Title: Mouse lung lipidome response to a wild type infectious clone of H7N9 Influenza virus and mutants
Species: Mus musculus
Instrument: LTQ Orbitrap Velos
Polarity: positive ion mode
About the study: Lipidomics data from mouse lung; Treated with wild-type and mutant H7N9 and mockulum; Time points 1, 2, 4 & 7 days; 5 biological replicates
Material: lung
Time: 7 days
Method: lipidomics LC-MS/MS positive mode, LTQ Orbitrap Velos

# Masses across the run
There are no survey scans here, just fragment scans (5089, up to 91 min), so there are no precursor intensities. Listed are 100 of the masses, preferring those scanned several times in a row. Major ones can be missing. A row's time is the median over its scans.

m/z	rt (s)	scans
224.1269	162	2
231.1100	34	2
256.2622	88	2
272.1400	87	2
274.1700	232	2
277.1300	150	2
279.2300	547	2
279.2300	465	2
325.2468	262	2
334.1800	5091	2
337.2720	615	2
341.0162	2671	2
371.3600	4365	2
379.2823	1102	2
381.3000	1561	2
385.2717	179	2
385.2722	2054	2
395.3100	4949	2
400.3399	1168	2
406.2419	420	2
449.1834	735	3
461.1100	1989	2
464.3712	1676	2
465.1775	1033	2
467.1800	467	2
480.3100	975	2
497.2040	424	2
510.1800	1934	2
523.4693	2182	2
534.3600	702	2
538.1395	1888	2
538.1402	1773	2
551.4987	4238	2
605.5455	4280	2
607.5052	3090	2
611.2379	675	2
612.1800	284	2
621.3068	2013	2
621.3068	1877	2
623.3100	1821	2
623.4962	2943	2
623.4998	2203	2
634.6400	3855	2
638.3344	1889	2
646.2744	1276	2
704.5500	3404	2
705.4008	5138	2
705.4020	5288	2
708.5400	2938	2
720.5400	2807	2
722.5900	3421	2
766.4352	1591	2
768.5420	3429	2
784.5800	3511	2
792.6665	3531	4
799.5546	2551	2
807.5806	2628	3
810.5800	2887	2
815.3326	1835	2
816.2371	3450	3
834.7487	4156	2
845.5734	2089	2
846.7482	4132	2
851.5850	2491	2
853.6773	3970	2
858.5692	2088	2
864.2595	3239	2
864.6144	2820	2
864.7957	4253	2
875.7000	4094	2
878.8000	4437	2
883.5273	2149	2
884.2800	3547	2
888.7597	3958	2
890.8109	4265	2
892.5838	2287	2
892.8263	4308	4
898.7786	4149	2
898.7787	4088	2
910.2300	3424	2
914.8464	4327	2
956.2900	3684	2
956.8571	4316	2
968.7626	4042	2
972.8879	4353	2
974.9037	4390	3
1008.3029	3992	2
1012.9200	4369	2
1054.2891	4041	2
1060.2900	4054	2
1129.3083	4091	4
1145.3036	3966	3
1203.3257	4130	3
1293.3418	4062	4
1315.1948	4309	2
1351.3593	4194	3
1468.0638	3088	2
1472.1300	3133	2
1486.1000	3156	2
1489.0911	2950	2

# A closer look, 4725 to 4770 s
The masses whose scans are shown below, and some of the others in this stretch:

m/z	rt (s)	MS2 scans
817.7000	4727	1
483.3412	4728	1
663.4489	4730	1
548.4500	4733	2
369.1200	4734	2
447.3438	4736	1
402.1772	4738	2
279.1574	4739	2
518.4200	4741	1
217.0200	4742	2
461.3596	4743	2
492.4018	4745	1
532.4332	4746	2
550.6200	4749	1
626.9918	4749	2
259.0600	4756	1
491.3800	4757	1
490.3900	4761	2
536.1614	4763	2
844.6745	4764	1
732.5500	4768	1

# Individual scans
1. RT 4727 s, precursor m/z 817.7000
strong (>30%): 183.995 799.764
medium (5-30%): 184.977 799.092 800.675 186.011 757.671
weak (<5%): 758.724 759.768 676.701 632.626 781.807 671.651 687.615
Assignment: Ion formula probably C47H96N2O6P+. What was isolated is the M+2 isotope of that ion.

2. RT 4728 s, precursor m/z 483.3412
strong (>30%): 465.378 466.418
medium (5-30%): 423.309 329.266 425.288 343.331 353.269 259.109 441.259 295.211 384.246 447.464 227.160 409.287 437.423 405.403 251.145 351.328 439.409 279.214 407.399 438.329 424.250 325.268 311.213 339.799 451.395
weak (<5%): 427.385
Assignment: Ion formula probably C29H48NaO4+. This ion alone may not settle the call.

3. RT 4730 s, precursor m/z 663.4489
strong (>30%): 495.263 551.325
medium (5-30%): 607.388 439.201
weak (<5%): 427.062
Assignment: Likely Tris(2,4-di-tert-butylphenyl)phosphate, CC(C)(C)c1ccc(OP(=O)(Oc2ccc(C(C)(C)C)cc2C(C)(C)C)Oc2ccc(C(C)(C)C)cc2C(C)(C)C)c(C(C)(C)C)c1 (C42H63O4P, [M+H]+).
Peaks:
- m/z 439.201 C26H32O4P+
- m/z 495.263 C30H40O4P+
- m/z 551.325 C34H48O4P+
- m/z 607.388 C38H56O4P+ (C4H8 lost)
Structure candidates for C42H63O4P [M+H]+, most likely first:
- Tris(2,4-di-tert-butylphenyl)phosphate, CC(C)(C)c1ccc(OP(=O)(Oc2ccc(C(C)(C)C)cc2C(C)(C)C)Oc2ccc(C(C)(C)C)cc2C(C)(C)C)c(C(C)(C)C)c1 (80%)
- tris(3,5-ditert-butylphenyl) phosphate, CC(C)(C)c1cc(OP(=O)(Oc2cc(C(C)(C)C)cc(C(C)(C)C)c2)Oc2cc(C(C)(C)C)cc(C(C)(C)C)c2)cc(C(C)(C)C)c1 (4%)
- something else (16%)

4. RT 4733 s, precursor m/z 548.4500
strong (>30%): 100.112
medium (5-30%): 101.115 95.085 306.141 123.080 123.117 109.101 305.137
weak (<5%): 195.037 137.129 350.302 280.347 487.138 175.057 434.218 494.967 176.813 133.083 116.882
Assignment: Low-mass fragments fit 123.117 C9H15+, 109.101 C8H13+, 100.112 C6H14N+, 95.085 C7H11+. Ranked ion formulas (unconfirmed): C30H62NO7+ 0.34.

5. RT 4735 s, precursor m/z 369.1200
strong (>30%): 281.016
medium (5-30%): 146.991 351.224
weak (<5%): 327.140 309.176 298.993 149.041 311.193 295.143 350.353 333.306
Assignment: Reads as siloxane background ion. This scan alone may not settle the call.

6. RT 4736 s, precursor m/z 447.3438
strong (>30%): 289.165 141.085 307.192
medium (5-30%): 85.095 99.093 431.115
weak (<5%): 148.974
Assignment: Ion formula probably C28H47O4+. This scan alone may not settle the call. Some main peaks are unassigned, so the spectrum may be mixed.

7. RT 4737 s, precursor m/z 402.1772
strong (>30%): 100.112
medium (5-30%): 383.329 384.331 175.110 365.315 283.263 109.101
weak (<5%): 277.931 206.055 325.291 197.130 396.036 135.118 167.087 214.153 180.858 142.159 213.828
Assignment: Low-mass fragments fit 109.101 C8H13+, 100.112 C6H14N+.

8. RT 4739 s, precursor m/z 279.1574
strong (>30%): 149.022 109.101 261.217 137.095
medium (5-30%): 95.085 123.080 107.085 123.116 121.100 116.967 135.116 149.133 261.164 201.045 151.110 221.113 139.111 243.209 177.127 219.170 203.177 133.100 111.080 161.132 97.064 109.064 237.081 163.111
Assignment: Likely formula C16H22O4 ([M+H]+, ion C16H23O4+).
Peaks:
- m/z 95.085 C7H11+
- m/z 97.064 C6H9O+
- m/z 107.085 C8H11+
- m/z 109.064 C7H9O+
- m/z 109.101 C8H13+
- m/z 111.080 C7H11O+
- m/z 121.100 C9H13+
- m/z 123.080 C8H11O+
- m/z 123.116 C9H15+
- m/z 133.100 C10H13+
- m/z 135.116 C10H15+
- m/z 137.095 C9H13O+
- m/z 139.111 C9H15O+
- m/z 149.022 C8H5O3+
- m/z 149.133 C11H17+
- m/z 151.110 C10H15O+
- m/z 161.132 C12H17+
- m/z 163.111 C11H15O+
- m/z 177.127 C12H17O+
Structure candidates for C16H22O4 [M+H]+, most likely first:
- Dibutyl phthalate, CCCCOC(=O)c1ccccc1C(=O)OCCCC (26%)
- MEHP, CCCCC(CC)COC(=O)c1ccccc1C(=O)O (9%)
- Diisobutyl phthalate, CC(C)COC(=O)c1ccccc1C(=O)OCC(C)C (8%)
- Octyl hydrogen phthalate, CCCCCCCCOC(=O)c1ccccc1C(=O)O (4%)
- something else (53%)

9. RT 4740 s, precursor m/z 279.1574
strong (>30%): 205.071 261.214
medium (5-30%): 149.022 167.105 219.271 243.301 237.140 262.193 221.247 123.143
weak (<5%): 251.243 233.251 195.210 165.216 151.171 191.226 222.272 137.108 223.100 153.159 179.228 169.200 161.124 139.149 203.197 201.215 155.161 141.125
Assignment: The ion is C16H23O4+. This scan alone may not settle the call. Some main peaks are unassigned, so the spectrum may be mixed.

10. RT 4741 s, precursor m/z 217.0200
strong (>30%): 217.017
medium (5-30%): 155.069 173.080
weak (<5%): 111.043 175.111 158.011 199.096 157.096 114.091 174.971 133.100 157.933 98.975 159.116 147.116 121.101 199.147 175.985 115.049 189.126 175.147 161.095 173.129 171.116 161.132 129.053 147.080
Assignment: Unassigned.

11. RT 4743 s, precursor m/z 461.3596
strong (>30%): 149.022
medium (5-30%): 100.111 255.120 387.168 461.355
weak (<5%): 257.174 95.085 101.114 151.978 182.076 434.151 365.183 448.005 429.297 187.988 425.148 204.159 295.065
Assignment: Likely formula C29H48O4 ([M+H]+, ion C29H49O4+).
Peaks:
- m/z 149.022 C8H5O3+
Structure candidates for C29H48O4 [M+H]+, most likely first:
- 1-O-decyl 2-O-undecyl benzene-1,2-dicarboxylate, CCCCCCCCCCCOC(=O)c1ccccc1C(=O)OCCCCCCCCCC (16%)
- 2-henicosoxycarbonylbenzoic acid, CCCCCCCCCCCCCCCCCCCCCOC(=O)c1ccccc1C(=O)O (10%)
- 2-O-heptan-2-yl 1-O-tetradecyl benzene-1,2-dicarboxylate, CCCCCCCCCCCCCCOC(=O)c1ccccc1C(=O)OC(C)CCCCC (3%)
- something else (71%)

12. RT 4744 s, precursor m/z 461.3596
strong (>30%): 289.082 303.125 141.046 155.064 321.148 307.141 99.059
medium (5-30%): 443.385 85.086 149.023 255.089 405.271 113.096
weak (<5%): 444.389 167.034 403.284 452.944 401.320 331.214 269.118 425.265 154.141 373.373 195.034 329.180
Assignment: The ion is C29H49O4+. This scan alone may not settle the call. Some main peaks are unassigned, so the spectrum may be mixed.

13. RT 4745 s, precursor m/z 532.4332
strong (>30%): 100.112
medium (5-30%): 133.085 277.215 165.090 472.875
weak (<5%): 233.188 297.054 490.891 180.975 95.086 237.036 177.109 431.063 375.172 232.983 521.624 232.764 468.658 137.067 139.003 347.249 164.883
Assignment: Ion formula probably C33H58NO4+. This scan alone may not settle the call.
Peaks:
- m/z 100.112 C6H14N+
- m/z 165.090 C10H13O2+
- m/z 233.188 C16H25O+
- m/z 277.215 C18H29O2+

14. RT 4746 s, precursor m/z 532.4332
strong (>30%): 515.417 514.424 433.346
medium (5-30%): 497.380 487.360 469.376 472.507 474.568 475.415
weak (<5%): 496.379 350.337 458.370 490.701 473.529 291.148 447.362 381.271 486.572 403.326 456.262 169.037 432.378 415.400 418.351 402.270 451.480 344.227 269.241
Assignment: Ion formula probably C33H58NO4+.

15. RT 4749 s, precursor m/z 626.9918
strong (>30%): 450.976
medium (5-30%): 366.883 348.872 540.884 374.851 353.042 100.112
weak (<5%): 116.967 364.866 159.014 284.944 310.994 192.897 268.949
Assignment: Reads as inorganic or metal-containing ion.

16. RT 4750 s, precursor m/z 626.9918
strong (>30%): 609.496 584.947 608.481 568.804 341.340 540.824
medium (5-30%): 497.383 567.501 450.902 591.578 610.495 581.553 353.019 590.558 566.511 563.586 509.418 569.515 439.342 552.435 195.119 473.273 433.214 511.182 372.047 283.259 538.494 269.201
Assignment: Reads as inorganic or metal-containing ion. This scan alone may not settle the call.

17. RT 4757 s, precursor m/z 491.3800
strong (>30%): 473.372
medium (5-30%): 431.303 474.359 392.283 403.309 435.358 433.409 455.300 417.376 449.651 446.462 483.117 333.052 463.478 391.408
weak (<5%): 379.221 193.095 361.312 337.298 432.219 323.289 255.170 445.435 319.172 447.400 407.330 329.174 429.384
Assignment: Ion formula probably C29H51N2O4+.
Peaks:
- m/z 255.170 C13H23N2O3+
- m/z 403.309 C28H39N2+
- m/z 431.303 C26H41NO4+•
- m/z 435.358 C26H47N2O3+ (C3H4O lost)
- m/z 473.372 C29H49N2O3+ (H2O lost)

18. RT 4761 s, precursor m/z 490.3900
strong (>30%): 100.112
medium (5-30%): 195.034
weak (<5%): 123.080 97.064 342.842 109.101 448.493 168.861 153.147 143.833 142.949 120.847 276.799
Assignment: Low-mass fragments fit 100.112 C6H14N+. Ranked ion formulas (unconfirmed): C27H56NO4S+ 0.31.

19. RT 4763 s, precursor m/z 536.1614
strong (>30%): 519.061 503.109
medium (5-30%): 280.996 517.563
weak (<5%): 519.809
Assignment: Reads as siloxane background ion. This scan alone may not settle the call.

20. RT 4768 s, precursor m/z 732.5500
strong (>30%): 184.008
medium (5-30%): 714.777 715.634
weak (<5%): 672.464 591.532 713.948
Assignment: Ion formula probably C40H79NO8P+.

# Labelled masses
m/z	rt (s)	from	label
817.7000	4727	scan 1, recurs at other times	perhaps an isotope peak of C47H96N2O6P+ (perhaps background, or a peak's tail)
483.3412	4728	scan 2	tentatively C29H48NaO4+
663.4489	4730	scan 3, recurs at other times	likely Tris(2,4-di-tert-butylphenyl)phosphate, C42H63O4P [M+H]+, usually a lab contaminant (perhaps background, or a peak's tail)
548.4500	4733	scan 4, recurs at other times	unassigned (perhaps background, or a peak's tail)
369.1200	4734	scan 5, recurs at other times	probably a siloxane background ion (perhaps background, or a peak's tail)
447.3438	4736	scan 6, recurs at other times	tentatively C28H47O4+ (the spectrum may be mixed) (perhaps background, or a peak's tail)
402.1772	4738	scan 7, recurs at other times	unassigned (perhaps background, or a peak's tail)
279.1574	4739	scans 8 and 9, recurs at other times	probably C16H22O4 [M+H]+ (perhaps background, or a peak's tail)
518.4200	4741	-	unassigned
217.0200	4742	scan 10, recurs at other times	unassigned (perhaps background, or a peak's tail)
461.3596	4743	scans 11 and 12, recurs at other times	probably C29H48O4 [M+H]+ (perhaps background, or a peak's tail)
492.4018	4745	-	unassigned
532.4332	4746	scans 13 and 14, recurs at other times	tentatively C33H58NO4+ (perhaps background, or a peak's tail)
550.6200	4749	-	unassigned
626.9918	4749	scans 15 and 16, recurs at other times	probably an inorganic or metal-containing ion (perhaps background, or a peak's tail)
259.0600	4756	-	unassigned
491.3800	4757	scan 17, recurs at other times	tentatively C29H51N2O4+ (perhaps background, or a peak's tail)
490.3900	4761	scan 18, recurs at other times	unassigned (perhaps background, or a peak's tail)
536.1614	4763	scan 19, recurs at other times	probably a siloxane background ion (perhaps background, or a peak's tail)
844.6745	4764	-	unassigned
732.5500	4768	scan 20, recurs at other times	tentatively C40H79NO8P+ (perhaps background, or a peak's tail)